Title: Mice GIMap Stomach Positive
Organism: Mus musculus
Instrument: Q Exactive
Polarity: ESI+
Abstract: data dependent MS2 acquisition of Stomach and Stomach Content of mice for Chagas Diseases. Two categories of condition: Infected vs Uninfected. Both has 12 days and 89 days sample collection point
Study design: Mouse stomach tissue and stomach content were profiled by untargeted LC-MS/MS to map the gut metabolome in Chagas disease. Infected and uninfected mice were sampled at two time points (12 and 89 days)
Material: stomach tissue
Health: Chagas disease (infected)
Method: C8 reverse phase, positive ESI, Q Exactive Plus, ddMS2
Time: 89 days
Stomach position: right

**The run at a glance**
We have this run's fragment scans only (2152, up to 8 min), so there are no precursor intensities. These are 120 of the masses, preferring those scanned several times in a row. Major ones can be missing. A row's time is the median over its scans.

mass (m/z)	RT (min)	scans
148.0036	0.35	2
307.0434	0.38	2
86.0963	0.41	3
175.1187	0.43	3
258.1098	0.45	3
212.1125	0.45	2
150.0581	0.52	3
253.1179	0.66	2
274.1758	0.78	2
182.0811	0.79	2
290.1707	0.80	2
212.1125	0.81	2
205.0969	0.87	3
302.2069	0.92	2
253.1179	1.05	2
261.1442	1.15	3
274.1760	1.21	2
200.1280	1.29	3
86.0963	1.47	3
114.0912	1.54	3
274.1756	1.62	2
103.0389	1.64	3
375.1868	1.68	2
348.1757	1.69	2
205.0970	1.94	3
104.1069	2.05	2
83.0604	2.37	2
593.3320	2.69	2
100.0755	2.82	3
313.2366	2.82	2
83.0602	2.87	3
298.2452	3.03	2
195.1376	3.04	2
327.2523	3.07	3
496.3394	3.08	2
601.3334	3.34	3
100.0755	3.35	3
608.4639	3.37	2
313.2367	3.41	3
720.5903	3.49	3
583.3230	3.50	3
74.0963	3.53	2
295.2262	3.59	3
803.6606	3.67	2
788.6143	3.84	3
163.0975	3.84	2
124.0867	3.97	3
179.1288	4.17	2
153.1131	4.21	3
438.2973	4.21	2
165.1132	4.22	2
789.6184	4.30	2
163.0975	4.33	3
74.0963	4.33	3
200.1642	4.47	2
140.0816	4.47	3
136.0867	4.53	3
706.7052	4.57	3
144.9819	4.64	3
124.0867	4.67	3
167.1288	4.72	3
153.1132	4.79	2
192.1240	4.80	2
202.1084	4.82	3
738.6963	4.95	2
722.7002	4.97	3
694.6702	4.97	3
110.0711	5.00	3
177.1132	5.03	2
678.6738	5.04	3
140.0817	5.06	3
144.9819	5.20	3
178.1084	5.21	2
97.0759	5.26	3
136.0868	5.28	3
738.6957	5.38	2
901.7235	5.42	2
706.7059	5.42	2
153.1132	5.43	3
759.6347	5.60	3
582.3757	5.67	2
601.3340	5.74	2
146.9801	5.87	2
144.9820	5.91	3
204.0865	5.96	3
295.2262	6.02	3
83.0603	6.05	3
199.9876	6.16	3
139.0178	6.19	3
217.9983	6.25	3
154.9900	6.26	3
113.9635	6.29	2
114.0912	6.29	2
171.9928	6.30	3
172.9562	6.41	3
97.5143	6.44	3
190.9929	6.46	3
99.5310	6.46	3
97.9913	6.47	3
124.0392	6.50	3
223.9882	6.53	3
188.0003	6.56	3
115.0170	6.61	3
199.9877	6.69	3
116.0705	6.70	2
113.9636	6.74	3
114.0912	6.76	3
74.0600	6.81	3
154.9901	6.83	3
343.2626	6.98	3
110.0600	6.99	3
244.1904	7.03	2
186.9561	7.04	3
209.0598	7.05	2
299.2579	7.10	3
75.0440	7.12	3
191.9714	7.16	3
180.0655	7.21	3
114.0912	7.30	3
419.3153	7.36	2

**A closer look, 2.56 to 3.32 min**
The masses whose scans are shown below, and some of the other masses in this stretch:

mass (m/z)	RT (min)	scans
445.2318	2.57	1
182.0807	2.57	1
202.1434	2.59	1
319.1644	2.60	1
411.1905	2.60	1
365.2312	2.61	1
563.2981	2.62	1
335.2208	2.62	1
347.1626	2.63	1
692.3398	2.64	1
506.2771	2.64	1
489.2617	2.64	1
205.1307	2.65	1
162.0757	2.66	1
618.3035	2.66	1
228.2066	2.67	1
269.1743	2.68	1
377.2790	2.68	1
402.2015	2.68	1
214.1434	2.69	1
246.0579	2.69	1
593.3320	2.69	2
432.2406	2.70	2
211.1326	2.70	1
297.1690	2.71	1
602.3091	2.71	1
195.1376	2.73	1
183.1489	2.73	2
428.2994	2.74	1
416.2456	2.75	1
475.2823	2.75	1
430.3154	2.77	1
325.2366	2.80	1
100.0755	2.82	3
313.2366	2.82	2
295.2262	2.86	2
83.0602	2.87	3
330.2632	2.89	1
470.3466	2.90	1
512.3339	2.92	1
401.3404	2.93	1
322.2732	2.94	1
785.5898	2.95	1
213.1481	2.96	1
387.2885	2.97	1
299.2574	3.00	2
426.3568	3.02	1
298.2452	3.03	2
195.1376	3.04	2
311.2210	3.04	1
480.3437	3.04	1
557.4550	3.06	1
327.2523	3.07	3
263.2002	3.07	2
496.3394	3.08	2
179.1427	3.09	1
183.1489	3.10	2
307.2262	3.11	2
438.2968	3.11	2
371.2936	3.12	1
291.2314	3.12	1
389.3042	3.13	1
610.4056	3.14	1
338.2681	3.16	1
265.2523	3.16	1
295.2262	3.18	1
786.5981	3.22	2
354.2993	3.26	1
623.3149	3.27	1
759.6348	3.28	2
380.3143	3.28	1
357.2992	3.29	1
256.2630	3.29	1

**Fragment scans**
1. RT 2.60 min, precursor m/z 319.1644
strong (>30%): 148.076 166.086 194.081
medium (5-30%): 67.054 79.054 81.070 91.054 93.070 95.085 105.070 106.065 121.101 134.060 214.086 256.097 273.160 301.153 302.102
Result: Mass differences fit CH2O2 to 273.160. Tentative composition C17H23N2O4+. A better scan would help confirm this.

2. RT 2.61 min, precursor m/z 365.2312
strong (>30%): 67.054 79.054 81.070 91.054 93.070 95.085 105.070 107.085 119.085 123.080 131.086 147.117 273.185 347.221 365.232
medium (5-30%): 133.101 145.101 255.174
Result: Mass differences fit H2O to 347.221. By mass alone: 147.117 C11H15+, 105.070 C8H9+, 95.085 C7H11+, 93.070 C7H9+, 91.054 C7H7+.

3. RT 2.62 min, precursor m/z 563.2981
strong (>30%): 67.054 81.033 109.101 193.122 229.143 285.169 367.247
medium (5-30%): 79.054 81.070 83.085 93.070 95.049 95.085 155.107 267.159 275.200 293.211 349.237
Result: Tentative composition C26H47N2O9S+. The call may need more than this one scan.
Chance of each structure for C26H43NO9S [M+NH4]+:
CC(CCC(=O)NCC(=O)O)C1CCC2C3C(O)CC4CC(OS(=O)(=O)O)CCC4(C)C3CC(O)C12C: 9%
CC(CCC(=O)NCC(=O)O)C1CCC2C3C(OS(=O)(=O)O)CC4CC(O)CCC4(C)C3CC(O)C12C: 5%
Cholane glycine derivative, CC(CCC(=O)NCC(=O)O)C1CCC2C3C(O)CC4CC(O)CCC4(C)C3CC(OS(=O)(=O)O)C12C: 4%
other: 82%

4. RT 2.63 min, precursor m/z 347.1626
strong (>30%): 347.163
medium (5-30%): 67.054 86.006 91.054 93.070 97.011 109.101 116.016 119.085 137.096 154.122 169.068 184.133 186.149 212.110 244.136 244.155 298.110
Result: Tentative composition C15H27N2O5S+. The call may need more than this one scan.

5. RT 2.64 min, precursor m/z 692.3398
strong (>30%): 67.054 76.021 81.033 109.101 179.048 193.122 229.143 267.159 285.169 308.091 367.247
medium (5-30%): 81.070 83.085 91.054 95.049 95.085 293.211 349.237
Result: By mass alone: 109.101 C8H13+, 95.049 C6H7O+, 81.070 C6H9+, 81.033 C5H5O+, 67.054 C5H7+.

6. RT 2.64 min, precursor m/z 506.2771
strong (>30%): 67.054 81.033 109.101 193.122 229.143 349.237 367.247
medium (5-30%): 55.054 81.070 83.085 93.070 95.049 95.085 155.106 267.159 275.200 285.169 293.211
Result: Candidate ion formulas, none certain: C24H44NO8S+, score 0.82. If C24H44NO8S+: fragments: 367.247 C21H35O5+, 229.143 C12H21O4+, 109.101 C8H13+, 67.054 C5H7+.

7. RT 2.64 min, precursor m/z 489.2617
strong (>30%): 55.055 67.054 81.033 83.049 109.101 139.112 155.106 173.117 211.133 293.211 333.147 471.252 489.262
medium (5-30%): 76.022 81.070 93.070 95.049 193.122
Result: Mass differences fit H2O to 471.252. By mass alone: 173.117 C9H17O3+, 155.106 C9H15O2+, 139.112 C9H15O+, 109.101 C8H13+, 67.054 C5H7+. Candidate ion formulas, none certain: C23H41N2O7S+, score 0.28.

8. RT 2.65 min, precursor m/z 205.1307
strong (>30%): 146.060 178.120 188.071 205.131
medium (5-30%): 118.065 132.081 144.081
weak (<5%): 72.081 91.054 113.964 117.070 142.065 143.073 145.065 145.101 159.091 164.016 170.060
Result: Mass differences fit HCN to 178.120. Fragments: 178.120 C9H17NNaO+, 132.081 C9H10N+, 118.065 C8H8N+, 91.054 C7H7+. Tentative composition C10H18N2NaO+.

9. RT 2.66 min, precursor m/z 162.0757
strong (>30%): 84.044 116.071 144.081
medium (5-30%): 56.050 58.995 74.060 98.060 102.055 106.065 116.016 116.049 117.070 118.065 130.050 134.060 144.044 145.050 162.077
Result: Mass differences fit CH4O to 130.050, CH2O2 to 116.071. Tentatively Glutamic acid gamma methyl ester, COC(=O)CCC(N)C(=O)O or a related isomer (C6H11NO4, [M+H]+).
Chance of each structure for C6H11NO4 [M+H]+:
Glutamic acid gamma methyl ester, COC(=O)CCC(N)C(=O)O: 29%
Aminoadipate, NC(CCCC(=O)O)C(=O)O: 4%
methyl glutamate, COC(=O)C(N)CCC(=O)O: 3%
other: 64%

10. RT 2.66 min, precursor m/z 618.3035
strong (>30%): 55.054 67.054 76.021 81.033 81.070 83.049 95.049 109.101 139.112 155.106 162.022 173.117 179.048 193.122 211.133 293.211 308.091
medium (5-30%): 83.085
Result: By mass alone: 173.117 C9H17O3+, 155.106 C9H15O2+, 139.112 C9H15O+, 109.101 C8H13+, 67.054 C5H7+. Candidate ion formulas, none certain: C28H48N3O10S+, score 0.12.

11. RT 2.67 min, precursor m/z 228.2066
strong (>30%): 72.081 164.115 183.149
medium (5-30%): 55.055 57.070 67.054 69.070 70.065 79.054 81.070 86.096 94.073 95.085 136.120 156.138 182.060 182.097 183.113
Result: Mass differences fit C2H7N to 183.149. The ion is C12H26N3O+. A better scan would help confirm this.

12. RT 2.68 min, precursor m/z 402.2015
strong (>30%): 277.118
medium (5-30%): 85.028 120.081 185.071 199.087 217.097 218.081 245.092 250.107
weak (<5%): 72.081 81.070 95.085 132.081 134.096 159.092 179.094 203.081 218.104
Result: Fragment formulas: 277.118 C14H17N2O4+, 245.092 C13H13N2O3+, 185.071 C11H9N2O+. Tentative composition C21H28N3O5+.

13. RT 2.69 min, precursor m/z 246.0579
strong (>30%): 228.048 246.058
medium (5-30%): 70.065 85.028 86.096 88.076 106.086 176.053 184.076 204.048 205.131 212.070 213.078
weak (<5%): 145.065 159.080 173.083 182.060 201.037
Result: Mass differences fit H2O to 228.048, H2S to 212.070, C2H2O to 204.048. Fragments: 228.048 C13H10NOS+, 212.070 C13H10NO2+, 204.048 C11H10NOS+. Ion C13H12NO2S+, likely [M+H]+ of C13H11NO2S; structure open.

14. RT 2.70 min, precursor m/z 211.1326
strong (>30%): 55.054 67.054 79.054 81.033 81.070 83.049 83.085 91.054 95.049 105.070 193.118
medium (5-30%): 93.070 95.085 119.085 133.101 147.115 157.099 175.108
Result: By mass alone: 91.054 C7H7+, 83.085 C6H11+, 83.049 C5H7O+, 81.070 C6H9+, 81.033 C5H5O+.

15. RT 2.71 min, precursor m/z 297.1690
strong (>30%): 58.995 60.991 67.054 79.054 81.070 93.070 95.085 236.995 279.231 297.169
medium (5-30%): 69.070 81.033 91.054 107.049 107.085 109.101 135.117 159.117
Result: Mass differences fit C6H10O5 to 135.117. Tentative composition C16H25O5+.

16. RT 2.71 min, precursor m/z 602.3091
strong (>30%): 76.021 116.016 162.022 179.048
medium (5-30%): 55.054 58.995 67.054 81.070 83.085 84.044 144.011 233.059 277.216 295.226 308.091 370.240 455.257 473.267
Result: Mass differences fit C5H7NO3 to 473.267. Fragments: 162.022 C5H8NO3S+, 76.021 C2H6NS+. Ion C28H48N3O9S+, likely [M+H]+ of C28H47N3O9S; structure open. Likely class: Carboxylic acids and derivatives.

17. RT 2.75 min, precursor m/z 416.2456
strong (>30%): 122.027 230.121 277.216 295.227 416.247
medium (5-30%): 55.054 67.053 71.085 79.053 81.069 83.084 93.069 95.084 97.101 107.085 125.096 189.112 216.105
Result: Fragments: 295.227 C18H31O3+, 277.216 C18H29O2+, 230.121 C11H20NO2S+, 122.027 C3H8NO2S+. Tentative composition C21H38NO5S+.
Chance of each structure for C21H37NO5S [M+H]+:
CCCCCC=CC(CC(=O)CCCCCCCC(=O)O)SCC(N)C(=O)O (in silico): 11%
other: 89%

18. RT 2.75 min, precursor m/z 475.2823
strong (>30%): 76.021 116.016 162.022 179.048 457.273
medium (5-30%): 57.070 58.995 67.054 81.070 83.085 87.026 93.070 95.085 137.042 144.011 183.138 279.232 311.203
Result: Mass differences fit H2O to 457.273. Assigned product ions: 457.273 C23H41N2O5S+, 162.022 C5H8NO3S+, 76.021 C2H6NS+. Tentative composition C23H43N2O6S+. Likely class: Carboxylic acids and derivatives.

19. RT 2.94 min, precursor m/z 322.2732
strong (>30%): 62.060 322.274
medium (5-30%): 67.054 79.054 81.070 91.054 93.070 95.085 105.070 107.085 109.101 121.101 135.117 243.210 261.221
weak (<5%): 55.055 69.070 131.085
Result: Assigned product ions: 95.085 C7H11+, 93.070 C7H9+, 81.070 C6H9+, 79.054 C6H7+, 67.054 C5H7+, 62.060 C2H8NO+. Tentatively the lipid NAE 18:3 (C20H35NO2, [M+H]+).

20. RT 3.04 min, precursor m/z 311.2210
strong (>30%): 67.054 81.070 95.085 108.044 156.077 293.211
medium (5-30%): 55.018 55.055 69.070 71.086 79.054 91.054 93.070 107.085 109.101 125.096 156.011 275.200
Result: Assigned product ions: 293.211 C18H29O3+, 81.070 C6H9+. The ion is C18H31O4+.

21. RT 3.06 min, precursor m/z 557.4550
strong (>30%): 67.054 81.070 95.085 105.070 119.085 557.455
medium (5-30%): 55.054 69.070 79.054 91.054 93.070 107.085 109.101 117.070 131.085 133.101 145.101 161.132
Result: Peaks explained: 119.085 C9H11+, 105.070 C8H9+, 81.070 C6H9+, 67.054 C5H7+. The ion is C36H61O4+. Likely class: Fatty Acyls.

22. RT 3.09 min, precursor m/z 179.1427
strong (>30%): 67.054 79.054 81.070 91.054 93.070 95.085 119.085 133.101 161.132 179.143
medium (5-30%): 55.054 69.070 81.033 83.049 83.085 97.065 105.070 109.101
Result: Assigned product ions: 119.085 C9H11+, 95.085 C7H11+, 91.054 C7H7+, 81.070 C6H9+, 79.054 C6H7+, 67.054 C5H7+. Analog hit: FA 18:2 | [M+H-H2O]+ | delta -84.0939 | -C6H12. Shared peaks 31, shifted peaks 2. That gives C12H19O+.

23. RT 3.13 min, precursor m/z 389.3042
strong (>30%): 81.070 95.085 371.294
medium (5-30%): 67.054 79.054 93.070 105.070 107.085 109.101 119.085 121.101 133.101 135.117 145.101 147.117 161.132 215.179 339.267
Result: Assigned product ions: 371.294 C25H39O2+, 121.101 C9H13+, 107.085 C8H11+, 95.085 C7H11+, 93.070 C7H9+, 81.070 C6H9+. The ion is C25H41O3+. Likely class: Steroids and steroid derivatives.
Chance of each structure for C25H42O4 [M+H-H2O]+:
Methyl Deoxycholate, COC(=O)CCC(C)C1CCC2C3CCC4CC(O)CCC4(C)C3CC(O)C12C: 23%
COC1CCC2(C)C(CCC3C2CC(O)C2(C)C(C(C)CCC(=O)O)CCC32)C1: 3%
other: 74%

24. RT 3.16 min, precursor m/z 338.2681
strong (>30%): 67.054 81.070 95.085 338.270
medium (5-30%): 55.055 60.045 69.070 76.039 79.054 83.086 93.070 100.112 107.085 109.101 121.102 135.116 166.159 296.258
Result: Peaks explained: 95.085 C7H11+, 81.070 C6H9+, 67.054 C5H7+. Tentative composition C20H36NO3+.

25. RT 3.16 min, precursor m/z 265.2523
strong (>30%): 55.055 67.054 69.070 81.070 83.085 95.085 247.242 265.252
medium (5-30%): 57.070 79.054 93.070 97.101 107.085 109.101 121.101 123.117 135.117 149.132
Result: Assigned product ions: 81.070 C6H9+, 69.070 C5H9+. C18H34O2, seen as [M+H-H2O]+: FA 18:1. Belongs to fatty acid.

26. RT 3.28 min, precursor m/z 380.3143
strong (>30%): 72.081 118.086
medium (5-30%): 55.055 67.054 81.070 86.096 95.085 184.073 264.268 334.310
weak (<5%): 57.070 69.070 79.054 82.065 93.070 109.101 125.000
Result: Assigned product ions: 264.268 C18H34N+, 118.086 C5H12NO2+, 86.096 C5H12N+, 81.070 C6H9+, 72.081 C4H10N+, 55.055 C4H7+. Ion C23H42NO3+, likely [M+H]+ of C23H41NO3; structure open.

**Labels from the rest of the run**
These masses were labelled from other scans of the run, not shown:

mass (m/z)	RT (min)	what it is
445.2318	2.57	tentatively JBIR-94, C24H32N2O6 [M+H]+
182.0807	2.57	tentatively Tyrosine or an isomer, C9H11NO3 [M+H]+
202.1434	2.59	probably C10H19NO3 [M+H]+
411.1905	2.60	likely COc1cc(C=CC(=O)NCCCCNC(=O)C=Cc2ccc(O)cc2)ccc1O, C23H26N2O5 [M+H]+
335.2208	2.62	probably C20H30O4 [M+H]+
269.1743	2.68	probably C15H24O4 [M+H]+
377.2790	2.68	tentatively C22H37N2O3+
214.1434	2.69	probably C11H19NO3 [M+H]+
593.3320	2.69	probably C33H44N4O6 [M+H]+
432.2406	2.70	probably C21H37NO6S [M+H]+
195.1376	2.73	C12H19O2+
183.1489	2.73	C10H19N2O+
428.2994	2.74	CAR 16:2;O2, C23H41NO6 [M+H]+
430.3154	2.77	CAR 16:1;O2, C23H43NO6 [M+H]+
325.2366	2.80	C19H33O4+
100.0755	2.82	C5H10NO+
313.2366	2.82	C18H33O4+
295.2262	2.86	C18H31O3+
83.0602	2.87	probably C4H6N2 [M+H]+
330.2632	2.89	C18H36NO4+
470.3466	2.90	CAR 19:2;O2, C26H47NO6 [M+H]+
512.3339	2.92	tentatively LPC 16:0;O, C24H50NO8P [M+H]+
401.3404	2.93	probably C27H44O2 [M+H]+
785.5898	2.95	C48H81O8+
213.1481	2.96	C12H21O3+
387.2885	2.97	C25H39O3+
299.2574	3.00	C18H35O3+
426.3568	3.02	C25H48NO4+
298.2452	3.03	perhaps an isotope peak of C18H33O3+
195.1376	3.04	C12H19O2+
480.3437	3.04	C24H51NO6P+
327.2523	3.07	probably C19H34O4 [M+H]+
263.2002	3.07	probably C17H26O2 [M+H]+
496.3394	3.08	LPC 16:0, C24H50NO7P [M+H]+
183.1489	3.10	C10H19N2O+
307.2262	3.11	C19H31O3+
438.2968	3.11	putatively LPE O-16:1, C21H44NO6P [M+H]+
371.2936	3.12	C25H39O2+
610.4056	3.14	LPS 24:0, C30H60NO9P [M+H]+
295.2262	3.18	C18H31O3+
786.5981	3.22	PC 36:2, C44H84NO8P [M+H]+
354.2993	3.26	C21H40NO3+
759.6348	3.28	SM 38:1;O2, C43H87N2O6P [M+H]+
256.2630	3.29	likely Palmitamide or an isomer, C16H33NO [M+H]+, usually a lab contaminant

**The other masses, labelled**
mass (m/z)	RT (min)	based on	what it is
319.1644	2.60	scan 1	tentatively C17H23N2O4+
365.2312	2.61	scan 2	unlabelled
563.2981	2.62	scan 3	tentatively C26H47N2O9S+
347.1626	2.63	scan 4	tentatively C15H27N2O5S+
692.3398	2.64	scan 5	unlabelled
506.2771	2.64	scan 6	unlabelled
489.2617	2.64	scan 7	unlabelled
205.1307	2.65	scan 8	tentatively C10H18N2NaO+
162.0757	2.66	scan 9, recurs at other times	tentatively Glutamic acid gamma methyl ester or an isomer, C6H11NO4 [M+H]+ (perhaps background, or a peak's tail)
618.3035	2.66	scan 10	unlabelled
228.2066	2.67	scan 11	probably C12H26N3O+
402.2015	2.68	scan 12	tentatively C21H28N3O5+
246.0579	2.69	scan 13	probably C13H11NO2S [M+H]+
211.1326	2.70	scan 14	unlabelled
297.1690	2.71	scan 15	tentatively C16H25O5+
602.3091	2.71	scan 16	probably C28H47N3O9S [M+H]+
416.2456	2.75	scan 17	tentatively C21H38NO5S+
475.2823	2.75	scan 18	tentatively C23H43N2O6S+
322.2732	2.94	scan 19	tentatively NAE 18:3, C20H35NO2 [M+H]+
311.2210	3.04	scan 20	C18H31O4+
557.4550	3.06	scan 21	C36H61O4+
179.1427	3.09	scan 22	C12H19O+
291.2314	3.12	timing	probably [M+H-2H2O]+ of the molecule that gives 327.2523 (C19H34O4)
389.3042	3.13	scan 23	C25H41O3+
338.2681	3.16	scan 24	tentatively C20H36NO3+
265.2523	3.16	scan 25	putatively FA 18:1, C18H34O2 [M+H-H2O]+
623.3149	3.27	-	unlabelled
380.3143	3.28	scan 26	probably C23H41NO3 [M+H]+
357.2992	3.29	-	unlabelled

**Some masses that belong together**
- At 3.07 min, 2 masses probably come from one molecule, C19H34O4: 327.2523 [M+H]+ and 291.2314 [M+H-2H2O]+.